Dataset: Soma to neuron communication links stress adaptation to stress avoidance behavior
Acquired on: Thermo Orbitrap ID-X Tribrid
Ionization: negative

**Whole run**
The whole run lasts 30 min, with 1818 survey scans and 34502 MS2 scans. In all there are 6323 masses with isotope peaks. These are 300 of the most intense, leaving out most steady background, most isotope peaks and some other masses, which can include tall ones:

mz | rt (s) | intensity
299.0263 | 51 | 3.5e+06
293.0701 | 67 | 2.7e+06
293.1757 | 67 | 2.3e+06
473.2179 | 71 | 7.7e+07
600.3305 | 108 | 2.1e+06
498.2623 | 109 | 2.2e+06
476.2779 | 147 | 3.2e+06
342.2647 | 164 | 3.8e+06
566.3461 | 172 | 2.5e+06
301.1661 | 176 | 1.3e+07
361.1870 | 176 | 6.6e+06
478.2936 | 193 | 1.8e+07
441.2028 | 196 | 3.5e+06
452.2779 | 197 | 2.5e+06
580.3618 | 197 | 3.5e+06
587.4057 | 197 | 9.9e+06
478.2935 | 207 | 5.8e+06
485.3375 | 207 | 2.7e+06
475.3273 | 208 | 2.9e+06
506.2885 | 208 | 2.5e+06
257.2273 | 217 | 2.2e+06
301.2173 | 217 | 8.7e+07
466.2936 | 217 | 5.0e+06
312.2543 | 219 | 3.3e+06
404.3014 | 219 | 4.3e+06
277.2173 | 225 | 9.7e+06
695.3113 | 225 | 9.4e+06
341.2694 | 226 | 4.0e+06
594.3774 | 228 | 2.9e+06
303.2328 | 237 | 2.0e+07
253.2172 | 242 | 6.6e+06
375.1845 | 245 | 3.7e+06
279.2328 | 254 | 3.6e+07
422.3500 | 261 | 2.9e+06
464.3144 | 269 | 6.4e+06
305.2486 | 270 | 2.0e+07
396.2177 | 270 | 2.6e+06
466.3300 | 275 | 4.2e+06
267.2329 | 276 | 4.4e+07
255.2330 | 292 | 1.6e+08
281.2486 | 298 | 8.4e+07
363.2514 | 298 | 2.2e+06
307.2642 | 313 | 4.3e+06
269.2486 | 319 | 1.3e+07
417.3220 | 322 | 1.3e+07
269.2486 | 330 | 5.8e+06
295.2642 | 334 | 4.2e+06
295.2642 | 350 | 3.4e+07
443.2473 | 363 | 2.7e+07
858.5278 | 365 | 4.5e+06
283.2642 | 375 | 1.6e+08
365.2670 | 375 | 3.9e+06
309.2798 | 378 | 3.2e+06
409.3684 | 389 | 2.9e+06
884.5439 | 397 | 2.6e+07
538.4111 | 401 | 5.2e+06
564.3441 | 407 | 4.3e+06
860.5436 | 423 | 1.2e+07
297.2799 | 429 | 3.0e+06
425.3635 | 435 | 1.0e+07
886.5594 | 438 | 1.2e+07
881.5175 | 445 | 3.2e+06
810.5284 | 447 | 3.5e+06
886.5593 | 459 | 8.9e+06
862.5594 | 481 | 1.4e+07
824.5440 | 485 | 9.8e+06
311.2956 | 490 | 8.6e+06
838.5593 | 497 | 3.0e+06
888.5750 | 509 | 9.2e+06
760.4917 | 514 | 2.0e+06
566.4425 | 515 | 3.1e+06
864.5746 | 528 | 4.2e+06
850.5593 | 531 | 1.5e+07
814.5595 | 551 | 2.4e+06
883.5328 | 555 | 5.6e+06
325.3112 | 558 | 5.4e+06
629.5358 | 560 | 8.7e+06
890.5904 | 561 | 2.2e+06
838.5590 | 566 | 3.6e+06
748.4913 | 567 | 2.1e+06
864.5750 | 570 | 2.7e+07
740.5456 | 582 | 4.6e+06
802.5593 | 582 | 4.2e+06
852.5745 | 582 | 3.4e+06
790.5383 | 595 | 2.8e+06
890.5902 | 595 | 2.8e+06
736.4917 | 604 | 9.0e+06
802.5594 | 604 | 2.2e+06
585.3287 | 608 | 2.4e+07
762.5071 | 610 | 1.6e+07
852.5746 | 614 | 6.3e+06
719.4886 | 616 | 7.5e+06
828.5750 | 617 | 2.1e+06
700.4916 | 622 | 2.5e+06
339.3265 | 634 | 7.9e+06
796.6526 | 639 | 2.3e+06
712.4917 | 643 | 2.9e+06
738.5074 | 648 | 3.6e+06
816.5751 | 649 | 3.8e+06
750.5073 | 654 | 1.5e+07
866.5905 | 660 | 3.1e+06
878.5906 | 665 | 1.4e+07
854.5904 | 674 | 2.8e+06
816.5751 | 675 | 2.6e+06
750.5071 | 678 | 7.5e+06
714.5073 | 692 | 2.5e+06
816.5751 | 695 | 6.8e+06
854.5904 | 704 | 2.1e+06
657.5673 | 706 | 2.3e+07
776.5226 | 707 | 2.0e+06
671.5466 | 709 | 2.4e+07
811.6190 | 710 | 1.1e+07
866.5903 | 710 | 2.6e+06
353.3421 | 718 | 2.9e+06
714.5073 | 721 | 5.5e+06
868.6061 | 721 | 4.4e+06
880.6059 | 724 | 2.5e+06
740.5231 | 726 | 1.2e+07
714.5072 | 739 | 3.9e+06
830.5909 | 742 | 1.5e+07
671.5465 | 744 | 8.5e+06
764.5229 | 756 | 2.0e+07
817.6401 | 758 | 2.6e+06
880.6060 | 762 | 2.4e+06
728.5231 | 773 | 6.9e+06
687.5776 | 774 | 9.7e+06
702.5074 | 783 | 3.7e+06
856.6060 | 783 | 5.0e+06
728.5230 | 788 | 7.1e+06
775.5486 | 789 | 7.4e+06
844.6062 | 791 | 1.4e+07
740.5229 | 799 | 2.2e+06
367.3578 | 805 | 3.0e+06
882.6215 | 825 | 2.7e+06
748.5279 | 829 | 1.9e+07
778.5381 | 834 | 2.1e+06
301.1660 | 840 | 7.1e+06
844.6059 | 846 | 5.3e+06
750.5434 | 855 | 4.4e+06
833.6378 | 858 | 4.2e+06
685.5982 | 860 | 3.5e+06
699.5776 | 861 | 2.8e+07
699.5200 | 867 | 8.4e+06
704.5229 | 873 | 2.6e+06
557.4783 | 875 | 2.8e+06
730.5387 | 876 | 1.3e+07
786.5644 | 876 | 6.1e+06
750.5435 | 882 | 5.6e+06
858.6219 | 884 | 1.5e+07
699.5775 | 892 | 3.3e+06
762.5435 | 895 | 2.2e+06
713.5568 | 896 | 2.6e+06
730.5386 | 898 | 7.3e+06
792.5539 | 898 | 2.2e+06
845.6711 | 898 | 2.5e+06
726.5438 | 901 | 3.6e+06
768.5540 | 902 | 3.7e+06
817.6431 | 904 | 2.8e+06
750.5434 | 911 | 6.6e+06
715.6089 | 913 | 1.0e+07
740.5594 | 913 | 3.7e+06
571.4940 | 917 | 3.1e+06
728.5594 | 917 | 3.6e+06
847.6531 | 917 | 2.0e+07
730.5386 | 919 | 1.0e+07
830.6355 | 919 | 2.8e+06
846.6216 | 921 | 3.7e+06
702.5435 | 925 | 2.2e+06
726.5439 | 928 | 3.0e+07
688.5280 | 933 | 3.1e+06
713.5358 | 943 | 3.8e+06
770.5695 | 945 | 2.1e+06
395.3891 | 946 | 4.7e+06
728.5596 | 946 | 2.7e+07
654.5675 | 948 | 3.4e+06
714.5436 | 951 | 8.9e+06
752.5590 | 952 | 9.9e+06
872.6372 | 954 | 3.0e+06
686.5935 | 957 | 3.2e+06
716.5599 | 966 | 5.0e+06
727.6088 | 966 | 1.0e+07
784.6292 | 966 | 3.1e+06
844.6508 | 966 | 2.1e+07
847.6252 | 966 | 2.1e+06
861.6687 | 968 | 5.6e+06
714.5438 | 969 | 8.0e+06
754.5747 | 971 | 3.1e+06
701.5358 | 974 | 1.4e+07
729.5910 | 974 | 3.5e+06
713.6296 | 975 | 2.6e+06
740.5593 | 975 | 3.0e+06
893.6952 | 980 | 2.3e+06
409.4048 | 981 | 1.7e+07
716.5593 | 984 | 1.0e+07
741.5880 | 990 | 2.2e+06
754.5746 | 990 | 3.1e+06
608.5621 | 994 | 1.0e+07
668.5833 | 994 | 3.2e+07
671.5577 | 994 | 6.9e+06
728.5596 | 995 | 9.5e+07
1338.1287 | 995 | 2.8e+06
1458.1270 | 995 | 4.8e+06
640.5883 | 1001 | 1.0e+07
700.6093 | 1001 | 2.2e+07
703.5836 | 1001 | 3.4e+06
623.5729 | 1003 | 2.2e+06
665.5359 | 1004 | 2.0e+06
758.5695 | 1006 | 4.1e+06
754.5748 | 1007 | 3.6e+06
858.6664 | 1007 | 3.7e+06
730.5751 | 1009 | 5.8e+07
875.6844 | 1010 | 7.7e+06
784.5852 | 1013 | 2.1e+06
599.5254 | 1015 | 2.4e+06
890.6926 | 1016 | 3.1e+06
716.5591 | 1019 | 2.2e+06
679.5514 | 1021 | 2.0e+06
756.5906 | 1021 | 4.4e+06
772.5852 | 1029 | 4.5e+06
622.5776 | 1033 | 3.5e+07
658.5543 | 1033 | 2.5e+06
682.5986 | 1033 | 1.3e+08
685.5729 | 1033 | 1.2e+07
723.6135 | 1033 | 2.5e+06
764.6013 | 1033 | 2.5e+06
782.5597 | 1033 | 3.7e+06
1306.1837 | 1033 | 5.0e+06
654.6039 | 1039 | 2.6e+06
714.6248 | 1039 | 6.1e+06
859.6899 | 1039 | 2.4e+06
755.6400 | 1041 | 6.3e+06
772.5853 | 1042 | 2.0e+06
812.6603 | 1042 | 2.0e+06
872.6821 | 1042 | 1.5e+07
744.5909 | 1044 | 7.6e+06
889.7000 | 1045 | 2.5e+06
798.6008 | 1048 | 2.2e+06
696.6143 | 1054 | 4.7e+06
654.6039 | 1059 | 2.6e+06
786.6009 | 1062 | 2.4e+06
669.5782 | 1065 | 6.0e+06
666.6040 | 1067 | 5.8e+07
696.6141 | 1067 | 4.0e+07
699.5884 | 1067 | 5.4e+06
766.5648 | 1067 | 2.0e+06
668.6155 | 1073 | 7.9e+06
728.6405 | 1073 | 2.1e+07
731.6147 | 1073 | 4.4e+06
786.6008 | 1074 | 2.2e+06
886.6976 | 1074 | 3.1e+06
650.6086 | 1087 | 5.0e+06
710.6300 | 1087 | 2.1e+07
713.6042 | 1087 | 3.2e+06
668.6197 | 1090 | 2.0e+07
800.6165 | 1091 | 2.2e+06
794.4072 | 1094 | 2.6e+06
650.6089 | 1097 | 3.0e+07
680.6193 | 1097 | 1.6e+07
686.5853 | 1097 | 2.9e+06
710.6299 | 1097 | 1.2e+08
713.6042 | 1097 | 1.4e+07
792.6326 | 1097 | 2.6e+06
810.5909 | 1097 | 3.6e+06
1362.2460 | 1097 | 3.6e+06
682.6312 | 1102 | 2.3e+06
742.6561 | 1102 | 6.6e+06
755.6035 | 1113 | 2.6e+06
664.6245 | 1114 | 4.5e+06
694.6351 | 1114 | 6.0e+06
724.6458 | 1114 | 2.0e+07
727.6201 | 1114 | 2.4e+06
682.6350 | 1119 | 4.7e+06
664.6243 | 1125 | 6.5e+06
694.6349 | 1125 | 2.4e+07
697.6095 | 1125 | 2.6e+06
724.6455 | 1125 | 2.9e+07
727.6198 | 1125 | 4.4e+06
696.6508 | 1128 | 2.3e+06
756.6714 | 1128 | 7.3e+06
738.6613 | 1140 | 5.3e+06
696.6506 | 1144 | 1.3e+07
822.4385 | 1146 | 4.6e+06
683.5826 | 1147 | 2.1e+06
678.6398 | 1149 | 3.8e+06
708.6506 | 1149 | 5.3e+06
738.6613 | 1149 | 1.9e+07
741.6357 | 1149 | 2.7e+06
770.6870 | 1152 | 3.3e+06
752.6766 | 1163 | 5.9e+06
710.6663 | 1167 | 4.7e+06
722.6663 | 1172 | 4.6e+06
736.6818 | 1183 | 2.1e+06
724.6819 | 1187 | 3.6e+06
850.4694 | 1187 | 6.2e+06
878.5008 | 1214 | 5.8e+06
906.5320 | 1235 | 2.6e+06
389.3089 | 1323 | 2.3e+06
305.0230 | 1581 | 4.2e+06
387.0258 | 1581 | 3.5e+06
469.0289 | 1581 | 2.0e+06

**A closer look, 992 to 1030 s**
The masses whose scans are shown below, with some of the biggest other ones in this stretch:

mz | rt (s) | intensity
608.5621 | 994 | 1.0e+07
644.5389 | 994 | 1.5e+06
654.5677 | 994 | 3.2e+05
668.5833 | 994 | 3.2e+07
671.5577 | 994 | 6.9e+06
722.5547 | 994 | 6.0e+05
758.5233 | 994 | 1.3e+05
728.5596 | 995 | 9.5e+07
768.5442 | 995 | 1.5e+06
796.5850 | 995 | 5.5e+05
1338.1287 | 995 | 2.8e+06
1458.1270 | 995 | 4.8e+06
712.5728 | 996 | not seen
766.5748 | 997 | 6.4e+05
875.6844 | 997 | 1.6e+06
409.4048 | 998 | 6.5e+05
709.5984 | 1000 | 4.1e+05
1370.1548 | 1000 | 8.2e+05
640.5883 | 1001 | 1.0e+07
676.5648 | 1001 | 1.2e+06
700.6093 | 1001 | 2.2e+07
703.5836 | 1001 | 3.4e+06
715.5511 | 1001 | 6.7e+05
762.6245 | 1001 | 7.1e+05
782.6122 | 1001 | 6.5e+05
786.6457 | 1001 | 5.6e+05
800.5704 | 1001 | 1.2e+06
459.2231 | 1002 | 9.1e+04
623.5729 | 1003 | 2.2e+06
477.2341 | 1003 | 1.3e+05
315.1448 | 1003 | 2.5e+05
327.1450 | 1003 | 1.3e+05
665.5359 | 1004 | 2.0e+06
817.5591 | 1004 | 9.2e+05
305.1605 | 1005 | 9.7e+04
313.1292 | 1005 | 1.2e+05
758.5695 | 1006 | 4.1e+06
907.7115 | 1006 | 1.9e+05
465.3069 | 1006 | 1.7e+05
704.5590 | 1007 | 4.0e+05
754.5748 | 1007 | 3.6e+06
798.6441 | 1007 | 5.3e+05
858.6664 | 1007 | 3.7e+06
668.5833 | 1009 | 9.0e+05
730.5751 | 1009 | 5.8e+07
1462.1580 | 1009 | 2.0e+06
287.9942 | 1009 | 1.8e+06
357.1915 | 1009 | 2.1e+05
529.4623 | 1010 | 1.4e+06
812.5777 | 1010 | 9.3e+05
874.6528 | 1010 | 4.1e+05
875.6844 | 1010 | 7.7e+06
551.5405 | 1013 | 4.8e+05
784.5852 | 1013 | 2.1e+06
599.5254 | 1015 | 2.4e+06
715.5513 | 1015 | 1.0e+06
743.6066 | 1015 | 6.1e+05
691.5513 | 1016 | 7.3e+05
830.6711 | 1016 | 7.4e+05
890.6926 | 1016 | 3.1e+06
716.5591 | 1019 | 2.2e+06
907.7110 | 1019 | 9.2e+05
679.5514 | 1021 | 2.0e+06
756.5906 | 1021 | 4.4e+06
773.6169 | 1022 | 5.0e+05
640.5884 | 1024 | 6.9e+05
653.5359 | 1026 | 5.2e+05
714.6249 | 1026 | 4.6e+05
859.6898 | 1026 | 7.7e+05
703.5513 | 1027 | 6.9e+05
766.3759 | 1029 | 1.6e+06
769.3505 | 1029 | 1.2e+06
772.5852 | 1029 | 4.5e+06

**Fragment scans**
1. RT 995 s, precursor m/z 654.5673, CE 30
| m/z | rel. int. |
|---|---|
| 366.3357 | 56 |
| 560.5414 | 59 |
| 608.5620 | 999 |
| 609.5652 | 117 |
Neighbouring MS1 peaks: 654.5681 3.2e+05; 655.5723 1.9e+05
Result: The ion is C39H76NO6-. (p = 1.00).
Peak assignments:
- 560.5414: C37H70NO2- (C2H6O4 lost)
- 608.5620: C38H74NO4- (CH2O2 lost)

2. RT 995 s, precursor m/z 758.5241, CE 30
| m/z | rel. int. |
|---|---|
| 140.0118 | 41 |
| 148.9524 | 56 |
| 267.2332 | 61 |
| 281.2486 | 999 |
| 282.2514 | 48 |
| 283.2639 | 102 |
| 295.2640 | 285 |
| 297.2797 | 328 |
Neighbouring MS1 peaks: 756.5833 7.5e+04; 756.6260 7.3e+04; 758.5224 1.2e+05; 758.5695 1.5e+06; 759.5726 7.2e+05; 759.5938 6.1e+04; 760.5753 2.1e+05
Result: Candidate ion formulas, none certain: C41H78NO7P2-, score 0.68. Top candidate: [M-H]- of C41H79NO7P2. Assuming C41H78NO7P2-: assigned product ions: 297.2797 C19H37O2-, 295.2640 C19H35O2-, 283.2639 C18H35O2-, 281.2486 C18H33O2-, 267.2332 C17H31O2-, 140.0118 C2H7NO4P-. The spectrum may be mixed.

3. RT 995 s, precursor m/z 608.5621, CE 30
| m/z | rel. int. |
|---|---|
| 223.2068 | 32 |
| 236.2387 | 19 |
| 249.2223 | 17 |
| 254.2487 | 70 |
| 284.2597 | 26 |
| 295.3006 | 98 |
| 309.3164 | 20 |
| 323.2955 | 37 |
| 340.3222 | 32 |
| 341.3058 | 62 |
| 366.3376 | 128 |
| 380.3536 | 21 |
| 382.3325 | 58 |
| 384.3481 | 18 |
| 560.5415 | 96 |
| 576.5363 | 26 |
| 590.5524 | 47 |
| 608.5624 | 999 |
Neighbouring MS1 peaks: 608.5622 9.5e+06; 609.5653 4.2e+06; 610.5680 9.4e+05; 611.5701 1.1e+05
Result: Appears at about the same time as scan 1, and together they fit one molecule, C38H75NO4, as [M+HCOO]- there and [M-H]- here. The ion is then C38H74NO4-.
Peak assignments:
- 223.2068: C15H27O-
- 236.2387: C16H30N-
- 249.2223: C17H29O-
- 254.2487: C16H32NO-
- 284.2597: C17H34NO2-
- 295.3006: C20H39O-
- 309.3164: C21H41O-
- 323.2955: C21H39O2-
- 340.3222: C21H42NO2-
- 341.3058: C21H41O3-
- 366.3376: C23H44NO2-
- 380.3536: C24H46NO2-
- 382.3325: C23H44NO3-
- 384.3481: C23H46NO3-
- 560.5415: C37H70NO2- (CH4O2 lost)
- 576.5363: C37H70NO3- (CH4O lost)
- 590.5524: C38H72NO3- (H2O lost)
- 608.5624: C38H74NO4- (precursor)

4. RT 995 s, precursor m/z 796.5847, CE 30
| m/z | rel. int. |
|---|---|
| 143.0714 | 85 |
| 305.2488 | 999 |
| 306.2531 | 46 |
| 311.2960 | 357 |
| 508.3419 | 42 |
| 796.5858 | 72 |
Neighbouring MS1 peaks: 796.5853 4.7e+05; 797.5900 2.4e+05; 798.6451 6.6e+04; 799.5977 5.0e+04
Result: Level 3: PE 20:0_20:3 | C45H84NO8P | [M-H]-.
Peak assignments:
- 143.0714: C7H11O3-
- 305.2488: C20H33O2-
- 311.2960: C20H39O2-
- 508.3419: C25H51NO7P-
- 796.5858: C45H83NO8P- (precursor)

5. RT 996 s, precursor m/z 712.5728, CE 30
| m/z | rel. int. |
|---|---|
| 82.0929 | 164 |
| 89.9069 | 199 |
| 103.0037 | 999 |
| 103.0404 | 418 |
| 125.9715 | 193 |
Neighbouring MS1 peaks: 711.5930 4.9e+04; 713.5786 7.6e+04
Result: Candidate ion formulas, none certain: C41H78NO8-, score 0.69. Assuming C41H78NO8-: assigned product ions: 103.0404 C4H7O3-, 103.0037 C3H3O4-.

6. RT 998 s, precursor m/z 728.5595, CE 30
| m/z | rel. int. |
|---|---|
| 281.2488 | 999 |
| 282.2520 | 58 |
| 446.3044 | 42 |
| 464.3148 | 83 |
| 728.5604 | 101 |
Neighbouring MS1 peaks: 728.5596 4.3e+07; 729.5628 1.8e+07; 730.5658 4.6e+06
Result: C41H79NO7P-; most likely C41H80NO7P as [M-H]-. No structure assigned. (p = 0.99).
Peak assignments:
- 281.2488: C18H33O2-
- 446.3044: C23H45NO5P-
- 464.3148: C23H47NO6P-
- 728.5604: C41H79NO7P- (precursor)

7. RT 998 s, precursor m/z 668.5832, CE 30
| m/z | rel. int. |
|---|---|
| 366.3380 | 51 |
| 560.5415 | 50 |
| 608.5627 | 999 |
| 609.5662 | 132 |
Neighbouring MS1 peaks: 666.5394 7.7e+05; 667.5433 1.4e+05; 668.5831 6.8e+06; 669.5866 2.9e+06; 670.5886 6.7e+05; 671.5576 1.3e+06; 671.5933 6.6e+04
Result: The ion is C40H78NO6-. (p = 1.00).
Peak assignments:
- 366.3380: C23H44NO2-
- 560.5415: C37H70NO2-
- 608.5627: C38H74NO4- (C2H4O2 lost)

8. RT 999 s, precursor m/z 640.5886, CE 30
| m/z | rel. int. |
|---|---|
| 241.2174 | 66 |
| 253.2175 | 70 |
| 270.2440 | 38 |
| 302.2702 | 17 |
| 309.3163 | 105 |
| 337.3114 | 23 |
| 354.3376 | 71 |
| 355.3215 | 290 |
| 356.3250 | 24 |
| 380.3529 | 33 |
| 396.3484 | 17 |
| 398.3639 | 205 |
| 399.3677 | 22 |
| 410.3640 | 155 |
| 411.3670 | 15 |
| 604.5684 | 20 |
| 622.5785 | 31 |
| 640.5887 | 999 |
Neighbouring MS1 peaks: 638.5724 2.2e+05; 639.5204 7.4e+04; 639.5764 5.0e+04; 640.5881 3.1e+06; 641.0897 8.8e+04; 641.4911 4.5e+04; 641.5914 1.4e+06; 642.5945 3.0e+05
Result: The ion is C39H78NO5-. (p = 1.00). Likely class: Sphingolipids.
Peak assignments:
- 241.2174: C15H29O2-
- 253.2175: C16H29O2-
- 270.2440: C16H32NO2-
- 302.2702: C17H36NO3-
- 309.3163: C21H41O-
- 337.3114: C22H41O2-
- 354.3376: C22H44NO2-
- 355.3215: C22H43O3-
- 380.3529: C24H46NO2-
- 396.3484: C24H46NO3-
- 398.3639: C24H48NO3-
- 410.3640: C25H48NO3-
- 604.5684: C39H74NO3- (2 H2O lost)
- 622.5785: C39H76NO4- (H2O lost)
- 640.5887: C39H78NO5- (precursor)

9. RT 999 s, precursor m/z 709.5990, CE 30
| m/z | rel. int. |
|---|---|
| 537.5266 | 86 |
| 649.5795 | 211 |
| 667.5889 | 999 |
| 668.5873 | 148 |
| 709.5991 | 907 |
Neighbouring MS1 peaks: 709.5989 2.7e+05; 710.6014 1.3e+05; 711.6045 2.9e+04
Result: The ion is C43H81O7-. (p = 0.98).
Peak assignments:
- 537.5266: C35H69O3-
- 649.5795: C41H77O5- (C2H4O2 lost)
- 667.5889: C41H79O6- (C2H2O lost)
- 709.5991: C43H81O7- (precursor)

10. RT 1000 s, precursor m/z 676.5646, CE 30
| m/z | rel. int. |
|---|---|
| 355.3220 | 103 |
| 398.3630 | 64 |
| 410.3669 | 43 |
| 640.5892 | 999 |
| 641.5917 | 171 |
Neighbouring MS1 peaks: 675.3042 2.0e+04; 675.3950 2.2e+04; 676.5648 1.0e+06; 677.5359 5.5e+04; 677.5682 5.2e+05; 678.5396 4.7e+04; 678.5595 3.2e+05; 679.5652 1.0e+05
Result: Elutes with scan 8, and together they fit one molecule, C39H79NO5, as [M-H]- there and [M+Cl]- here. Lipid Cer 39:0;O4 (C39H79NO5, [M+Cl]-); chains and positions are not fixed. (p = 0.92).
Peak assignments:
- 355.3220: C22H43O3-
- 398.3630: C24H48NO3-
- 640.5892: C39H78NO5- (HCl lost)

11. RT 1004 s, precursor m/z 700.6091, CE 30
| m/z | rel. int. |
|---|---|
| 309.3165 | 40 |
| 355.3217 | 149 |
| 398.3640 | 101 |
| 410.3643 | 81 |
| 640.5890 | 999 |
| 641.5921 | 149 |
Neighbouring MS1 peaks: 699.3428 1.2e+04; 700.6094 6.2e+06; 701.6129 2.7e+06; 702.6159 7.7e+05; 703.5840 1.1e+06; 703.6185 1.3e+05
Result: Lipid Cer 39:0;O4 (C39H79NO5, [M+CH3COO]-); chains and positions are not fixed. (p = 0.96).
Peak assignments:
- 309.3165: C21H41O-
- 355.3217: C22H43O3-
- 398.3640: C24H48NO3-
- 410.3643: C25H48NO3-
- 640.5890: C39H78NO5- (C2H4O2 lost)

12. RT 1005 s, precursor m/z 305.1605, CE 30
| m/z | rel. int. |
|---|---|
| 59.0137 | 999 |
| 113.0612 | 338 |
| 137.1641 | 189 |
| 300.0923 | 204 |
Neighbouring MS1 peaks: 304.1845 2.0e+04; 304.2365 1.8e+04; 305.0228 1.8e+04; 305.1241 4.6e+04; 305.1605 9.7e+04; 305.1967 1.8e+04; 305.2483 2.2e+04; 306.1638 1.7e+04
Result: Best ion formula, uncertain: C14H25O7-. (p = 0.64) The spectrum may be mixed.
Peak assignments:
- 59.0137: C2H3O2-
- 113.0612: C6H9O2-

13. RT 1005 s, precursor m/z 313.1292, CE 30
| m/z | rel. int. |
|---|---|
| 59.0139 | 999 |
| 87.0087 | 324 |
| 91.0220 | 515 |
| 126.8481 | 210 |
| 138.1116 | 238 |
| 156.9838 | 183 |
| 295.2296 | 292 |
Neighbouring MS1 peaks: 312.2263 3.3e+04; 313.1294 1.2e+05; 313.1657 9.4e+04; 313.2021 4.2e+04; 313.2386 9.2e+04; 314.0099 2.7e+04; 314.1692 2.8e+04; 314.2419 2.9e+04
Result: Best ion formula, uncertain: C15H21O7-. Another ion of the same compound would help confirm this. The spectrum may be mixed.

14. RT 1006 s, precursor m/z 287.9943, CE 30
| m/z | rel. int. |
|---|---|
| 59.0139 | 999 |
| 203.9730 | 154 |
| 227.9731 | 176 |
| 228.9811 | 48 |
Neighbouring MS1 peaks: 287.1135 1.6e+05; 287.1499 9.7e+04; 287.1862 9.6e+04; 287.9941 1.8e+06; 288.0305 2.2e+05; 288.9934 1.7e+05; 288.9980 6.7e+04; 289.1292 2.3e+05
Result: Candidate ion formulas, none certain: C6H11NO8PS-, score 0.90. Top candidate: [M-H]- of C6H12NO8PS. Assuming C6H11NO8PS-: fragment formulas: 227.9731 C4H7NO6PS-, 203.9730 C2H7NO6PS-, 59.0139 C2H3O2-. Precursor loses C2H4O2 to 227.9731.

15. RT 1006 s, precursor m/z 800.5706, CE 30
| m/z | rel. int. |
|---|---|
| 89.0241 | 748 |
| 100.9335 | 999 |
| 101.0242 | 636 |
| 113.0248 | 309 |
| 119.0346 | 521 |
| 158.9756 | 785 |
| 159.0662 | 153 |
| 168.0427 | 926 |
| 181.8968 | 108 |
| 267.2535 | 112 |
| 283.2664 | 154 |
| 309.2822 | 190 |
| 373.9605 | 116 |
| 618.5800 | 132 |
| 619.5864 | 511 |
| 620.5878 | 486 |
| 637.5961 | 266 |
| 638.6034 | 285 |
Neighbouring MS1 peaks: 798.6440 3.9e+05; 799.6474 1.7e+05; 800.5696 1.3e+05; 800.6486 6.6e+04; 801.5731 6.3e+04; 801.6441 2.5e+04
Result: Unassigned.

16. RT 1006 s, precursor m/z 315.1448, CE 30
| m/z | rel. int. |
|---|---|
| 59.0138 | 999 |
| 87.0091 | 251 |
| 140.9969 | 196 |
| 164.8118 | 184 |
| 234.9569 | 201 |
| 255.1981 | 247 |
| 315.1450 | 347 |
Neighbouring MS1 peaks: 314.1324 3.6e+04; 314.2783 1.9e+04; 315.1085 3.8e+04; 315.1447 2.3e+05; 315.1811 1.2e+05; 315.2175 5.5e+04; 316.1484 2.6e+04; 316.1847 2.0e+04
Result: The ion is C15H23O7-. A better scan would help confirm this. (p = 0.92).
Peak assignments:
- 59.0138: C2H3O2-
- 87.0091: C3H3O3-
- 315.1450: C15H23O7- (precursor)

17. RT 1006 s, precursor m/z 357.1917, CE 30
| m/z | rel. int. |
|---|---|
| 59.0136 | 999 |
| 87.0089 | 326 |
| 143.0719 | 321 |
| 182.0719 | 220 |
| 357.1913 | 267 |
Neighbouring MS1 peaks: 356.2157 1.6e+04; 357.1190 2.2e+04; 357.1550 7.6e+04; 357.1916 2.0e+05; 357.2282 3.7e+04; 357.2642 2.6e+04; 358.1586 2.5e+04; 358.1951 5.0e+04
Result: Best ion formula, uncertain: C18H29O7-. (p = 0.87).
Peak assignments:
- 59.0136: C2H3O2-
- 87.0089: C3H3O3-
- 143.0719: C7H11O3-
- 357.1913: C18H29O7- (precursor)

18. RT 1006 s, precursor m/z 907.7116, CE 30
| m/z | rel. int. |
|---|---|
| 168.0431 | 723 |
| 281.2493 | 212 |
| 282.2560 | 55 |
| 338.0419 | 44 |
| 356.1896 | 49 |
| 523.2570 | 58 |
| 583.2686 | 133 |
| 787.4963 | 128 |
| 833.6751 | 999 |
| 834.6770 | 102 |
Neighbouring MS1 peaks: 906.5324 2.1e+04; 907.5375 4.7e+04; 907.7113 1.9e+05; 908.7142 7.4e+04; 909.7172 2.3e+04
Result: C49H100N2O10P-; most likely C47H97N2O8P as [M+CH3COO]-. No structure assigned. (p = 0.96).
Peak assignments:
- 168.0431: C4H11NO4P-
- 281.2493: C18H33O2-
- 833.6751: C46H94N2O8P- (C3H6O2 lost)

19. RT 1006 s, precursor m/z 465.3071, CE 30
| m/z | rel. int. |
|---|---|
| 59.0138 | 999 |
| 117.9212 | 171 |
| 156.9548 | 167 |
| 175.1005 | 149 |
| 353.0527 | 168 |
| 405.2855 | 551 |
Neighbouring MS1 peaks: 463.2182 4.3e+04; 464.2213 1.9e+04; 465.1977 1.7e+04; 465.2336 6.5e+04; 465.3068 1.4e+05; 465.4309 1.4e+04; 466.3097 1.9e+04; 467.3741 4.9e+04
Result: Candidate ion formulas, none certain: C23H45O9-, score 0.23. Precursor loses C2H4O2 to 405.2855.

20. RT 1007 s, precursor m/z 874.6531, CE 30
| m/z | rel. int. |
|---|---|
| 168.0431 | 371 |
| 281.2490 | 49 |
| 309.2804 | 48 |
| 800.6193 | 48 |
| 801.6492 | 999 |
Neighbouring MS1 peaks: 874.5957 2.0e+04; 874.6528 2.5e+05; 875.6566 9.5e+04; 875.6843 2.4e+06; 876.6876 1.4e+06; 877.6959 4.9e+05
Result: The ion is C48H93NO10P-.

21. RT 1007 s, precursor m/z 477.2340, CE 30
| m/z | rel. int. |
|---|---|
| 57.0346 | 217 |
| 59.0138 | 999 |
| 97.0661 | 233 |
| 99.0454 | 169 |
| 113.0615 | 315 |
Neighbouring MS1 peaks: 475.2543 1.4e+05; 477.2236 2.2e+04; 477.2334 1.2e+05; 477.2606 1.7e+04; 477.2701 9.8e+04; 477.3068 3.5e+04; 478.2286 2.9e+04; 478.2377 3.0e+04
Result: Best ion formula, uncertain: C22H37O11-. (p = 0.68) The spectrum may be mixed.
Peak assignments:
- 57.0346: C3H5O-
- 59.0138: C2H3O2-
- 97.0661: C6H9O-
- 99.0454: C5H7O2-
- 113.0615: C6H9O2-

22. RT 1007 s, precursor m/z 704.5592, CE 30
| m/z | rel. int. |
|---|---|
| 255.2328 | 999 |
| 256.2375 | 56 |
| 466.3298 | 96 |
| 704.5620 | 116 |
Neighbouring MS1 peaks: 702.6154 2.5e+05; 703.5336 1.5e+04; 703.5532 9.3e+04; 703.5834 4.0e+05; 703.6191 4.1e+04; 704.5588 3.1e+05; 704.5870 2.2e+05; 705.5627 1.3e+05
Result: C39H79NO7P-; most likely C39H80NO7P as [M-H]-. No structure assigned. A better scan would help confirm this. (p = 0.91).
Peak assignments:
- 255.2328: C16H31O2-
- 466.3298: C23H49NO6P-
- 704.5620: C39H79NO7P- (precursor)

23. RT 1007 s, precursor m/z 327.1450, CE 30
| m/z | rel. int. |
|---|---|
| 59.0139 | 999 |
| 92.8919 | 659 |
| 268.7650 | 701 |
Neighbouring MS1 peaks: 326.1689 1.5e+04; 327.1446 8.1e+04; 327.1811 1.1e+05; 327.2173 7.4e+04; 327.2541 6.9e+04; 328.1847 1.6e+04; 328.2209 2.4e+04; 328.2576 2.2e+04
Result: Best ion formula, uncertain: C16H23O7-. A better scan would help confirm this. The spectrum may be mixed.

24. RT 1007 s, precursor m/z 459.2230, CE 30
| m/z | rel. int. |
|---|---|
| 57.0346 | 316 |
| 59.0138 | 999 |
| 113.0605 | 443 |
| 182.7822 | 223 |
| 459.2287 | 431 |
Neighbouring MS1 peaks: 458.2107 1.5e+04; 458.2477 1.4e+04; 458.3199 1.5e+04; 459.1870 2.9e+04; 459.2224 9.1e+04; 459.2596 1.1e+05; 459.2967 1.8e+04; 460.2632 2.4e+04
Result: Best ion formula, uncertain: C22H35O10-. Another ion of the same compound would help confirm this. (p = 0.85) The spectrum may be mixed.
Peak assignments:
- 57.0346: C3H5O-
- 59.0138: C2H3O2-
- 113.0605: C6H9O2-
- 459.2287: C22H35O10- (precursor)

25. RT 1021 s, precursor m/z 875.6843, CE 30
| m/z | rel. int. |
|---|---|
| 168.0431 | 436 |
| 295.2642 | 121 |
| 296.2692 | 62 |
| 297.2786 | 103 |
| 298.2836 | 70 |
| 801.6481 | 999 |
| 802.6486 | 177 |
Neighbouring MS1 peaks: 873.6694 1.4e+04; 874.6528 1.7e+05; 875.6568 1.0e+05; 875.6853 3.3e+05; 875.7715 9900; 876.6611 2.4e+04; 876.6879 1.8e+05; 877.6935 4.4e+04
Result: Likely the lipid SM 41:1;O3 (C46H93N2O7P, [M+CH3COO]-). (p = 0.85).
Peak assignments:
- 168.0431: C4H11NO4P-
- 295.2642: C19H35O2-
- 801.6481: C45H90N2O7P- (C3H6O2 lost)

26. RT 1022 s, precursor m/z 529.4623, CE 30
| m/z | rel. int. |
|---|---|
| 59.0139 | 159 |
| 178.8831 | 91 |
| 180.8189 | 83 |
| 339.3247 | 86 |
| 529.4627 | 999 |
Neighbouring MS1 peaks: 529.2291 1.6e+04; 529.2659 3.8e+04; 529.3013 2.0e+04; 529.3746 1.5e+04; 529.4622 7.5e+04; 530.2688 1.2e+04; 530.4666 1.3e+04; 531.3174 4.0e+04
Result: Best ion formula, uncertain: C35H61O3-. A better scan would help confirm this. The spectrum may be mixed.

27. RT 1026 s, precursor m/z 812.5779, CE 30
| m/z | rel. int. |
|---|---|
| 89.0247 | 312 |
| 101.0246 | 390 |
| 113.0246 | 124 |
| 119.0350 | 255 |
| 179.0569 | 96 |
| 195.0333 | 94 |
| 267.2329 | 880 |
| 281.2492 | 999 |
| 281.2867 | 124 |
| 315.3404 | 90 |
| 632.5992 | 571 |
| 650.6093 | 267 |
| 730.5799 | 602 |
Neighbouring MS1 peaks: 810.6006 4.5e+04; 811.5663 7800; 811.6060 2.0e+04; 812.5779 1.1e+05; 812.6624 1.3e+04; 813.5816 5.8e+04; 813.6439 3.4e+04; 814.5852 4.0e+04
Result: Not annotated.

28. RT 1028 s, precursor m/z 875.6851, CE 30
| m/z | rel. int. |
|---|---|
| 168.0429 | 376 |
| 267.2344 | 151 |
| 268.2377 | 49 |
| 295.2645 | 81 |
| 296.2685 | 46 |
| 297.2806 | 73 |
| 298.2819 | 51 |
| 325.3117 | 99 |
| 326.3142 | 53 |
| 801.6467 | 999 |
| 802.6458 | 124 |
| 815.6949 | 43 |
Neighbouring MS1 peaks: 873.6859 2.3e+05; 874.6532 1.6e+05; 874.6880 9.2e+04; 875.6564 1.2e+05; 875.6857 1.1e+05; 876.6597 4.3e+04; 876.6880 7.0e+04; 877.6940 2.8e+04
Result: Best ion formula, uncertain: C48H96N2O9P-. The spectrum may be mixed.

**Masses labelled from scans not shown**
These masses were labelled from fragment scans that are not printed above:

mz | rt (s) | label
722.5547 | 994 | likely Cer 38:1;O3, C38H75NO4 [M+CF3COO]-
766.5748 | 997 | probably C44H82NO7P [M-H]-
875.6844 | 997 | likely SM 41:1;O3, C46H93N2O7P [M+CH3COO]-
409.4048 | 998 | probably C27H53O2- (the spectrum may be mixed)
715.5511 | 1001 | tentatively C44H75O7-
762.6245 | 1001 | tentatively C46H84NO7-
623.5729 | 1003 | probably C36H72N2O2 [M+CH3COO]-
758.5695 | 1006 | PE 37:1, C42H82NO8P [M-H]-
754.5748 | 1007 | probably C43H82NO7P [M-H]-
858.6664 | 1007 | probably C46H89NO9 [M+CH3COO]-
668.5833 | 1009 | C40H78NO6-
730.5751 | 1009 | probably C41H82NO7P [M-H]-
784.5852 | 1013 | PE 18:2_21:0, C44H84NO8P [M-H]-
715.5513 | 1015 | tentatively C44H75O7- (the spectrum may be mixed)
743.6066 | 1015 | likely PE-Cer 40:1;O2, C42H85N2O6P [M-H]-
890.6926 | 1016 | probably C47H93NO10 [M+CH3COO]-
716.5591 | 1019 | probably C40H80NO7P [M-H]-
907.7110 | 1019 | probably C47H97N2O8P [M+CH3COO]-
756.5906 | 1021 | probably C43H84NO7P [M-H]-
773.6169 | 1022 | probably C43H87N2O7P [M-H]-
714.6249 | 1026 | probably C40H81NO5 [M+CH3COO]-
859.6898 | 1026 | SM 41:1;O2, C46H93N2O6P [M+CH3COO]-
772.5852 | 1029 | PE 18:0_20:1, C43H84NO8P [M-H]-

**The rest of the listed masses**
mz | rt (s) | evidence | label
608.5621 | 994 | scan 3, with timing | probably [M-H]- of the molecule that gives 722.5547 (likely Cer 38:1;O3)
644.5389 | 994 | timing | probably [M+Cl]- of the molecule that gives 722.5547 (likely Cer 38:1;O3)
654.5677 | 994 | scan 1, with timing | probably [M+HCOO]- of the molecule that gives 722.5547 (likely Cer 38:1;O3)
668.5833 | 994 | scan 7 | C40H78NO6-
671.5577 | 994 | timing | probably [M+NO3]- of the molecule that gives 722.5547 (likely Cer 38:1;O3)
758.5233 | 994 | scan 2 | unknown
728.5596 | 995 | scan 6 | probably C41H80NO7P [M-H]-
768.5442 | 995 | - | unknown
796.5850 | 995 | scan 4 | PE 20:0_20:3, C45H84NO8P [M-H]-
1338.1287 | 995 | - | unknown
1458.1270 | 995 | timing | probably [2M-H]- of the molecule that gives 728.5596 (C41H80NO7P)
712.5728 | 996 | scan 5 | unknown
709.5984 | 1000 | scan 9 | C43H81O7-
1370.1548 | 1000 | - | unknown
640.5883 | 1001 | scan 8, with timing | probably [M-H]- of the molecule that gives 700.6093 (Cer 39:0;O4)
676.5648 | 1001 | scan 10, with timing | probably [M+Cl]- of the molecule that gives 700.6093 (Cer 39:0;O4)
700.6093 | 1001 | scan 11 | Cer 39:0;O4, C39H79NO5 [M+CH3COO]-
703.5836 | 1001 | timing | probably [M+NO3]- of the molecule that gives 700.6093 (Cer 39:0;O4)
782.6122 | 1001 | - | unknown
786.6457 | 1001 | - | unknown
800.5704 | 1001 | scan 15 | unknown
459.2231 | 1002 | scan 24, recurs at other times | tentatively C22H35O10- (the spectrum may be mixed) (perhaps background, or a peak's tail)
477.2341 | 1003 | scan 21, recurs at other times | tentatively C22H37O11- (the spectrum may be mixed) (perhaps background, or a peak's tail)
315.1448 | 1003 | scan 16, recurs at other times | probably C15H23O7- (perhaps background, or a peak's tail)
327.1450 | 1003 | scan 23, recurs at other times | tentatively C16H23O7- (the spectrum may be mixed) (perhaps background, or a peak's tail)
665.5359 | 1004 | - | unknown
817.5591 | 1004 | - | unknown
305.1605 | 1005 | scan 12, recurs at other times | tentatively C14H25O7- (the spectrum may be mixed) (perhaps background, or a peak's tail)
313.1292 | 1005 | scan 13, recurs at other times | tentatively C15H21O7- (the spectrum may be mixed) (perhaps background, or a peak's tail)
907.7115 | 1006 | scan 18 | probably C47H97N2O8P [M+CH3COO]-
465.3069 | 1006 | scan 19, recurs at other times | unknown (perhaps background, or a peak's tail)
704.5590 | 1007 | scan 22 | probably C39H80NO7P [M-H]-
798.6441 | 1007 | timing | probably [M-H]- of the molecule that gives 858.6664 (C46H89NO9)
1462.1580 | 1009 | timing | probably [2M-H]- of the molecule that gives 730.5751 (C41H82NO7P)
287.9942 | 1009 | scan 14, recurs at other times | unknown (perhaps background, or a peak's tail)
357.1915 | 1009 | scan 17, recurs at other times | tentatively C18H29O7- (perhaps background, or a peak's tail)
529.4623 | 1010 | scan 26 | tentatively C35H61O3- (the spectrum may be mixed)
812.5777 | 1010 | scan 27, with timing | probably [M-H+CH3COONa]- of the molecule that gives 730.5751 (C41H82NO7P)
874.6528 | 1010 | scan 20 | probably C48H93NO10P-
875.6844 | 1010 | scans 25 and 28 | likely SM 41:1;O3, C46H93N2O7P [M+CH3COO]-
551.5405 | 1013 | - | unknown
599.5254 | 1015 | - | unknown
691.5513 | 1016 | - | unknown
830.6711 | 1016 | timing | probably [M-H]- of the molecule that gives 890.6926 (C47H93NO10)
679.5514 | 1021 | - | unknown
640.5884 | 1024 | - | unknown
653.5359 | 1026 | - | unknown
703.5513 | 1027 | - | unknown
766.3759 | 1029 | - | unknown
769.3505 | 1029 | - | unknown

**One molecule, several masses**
- At 994 s, 5 masses probably come from one molecule, likely Cer 38:1;O3 (C38H75NO4): 722.5547 [M+CF3COO]-, 608.5621 [M-H]-, 654.5677 [M+HCOO]-, 644.5389 [M+Cl]- and 671.5577 [M+NO3]-.
- At 995 s, 2 masses probably come from one molecule, C41H80NO7P: 728.5596 [M-H]- and 1458.1270 [2M-H]-.
- At 1001 s, 4 masses probably come from one molecule, Cer 39:0;O4 (C39H79NO5): 700.6093 [M+CH3COO]-, 640.5883 [M-H]-, 676.5648 [M+Cl]- and 703.5836 [M+NO3]-.
- At 1007 s, 2 masses probably come from one molecule, C46H89NO9: 858.6664 [M+CH3COO]- and 798.6441 [M-H]-.
- At 1009 s, 3 masses probably come from one molecule, C41H82NO7P: 730.5751 [M-H]-, 812.5777 [M-H+CH3COONa]- and 1462.1580 [2M-H]-.
- At 1016 s, 2 masses probably come from one molecule, C47H93NO10: 890.6926 [M+CH3COO]- and 830.6711 [M-H]-.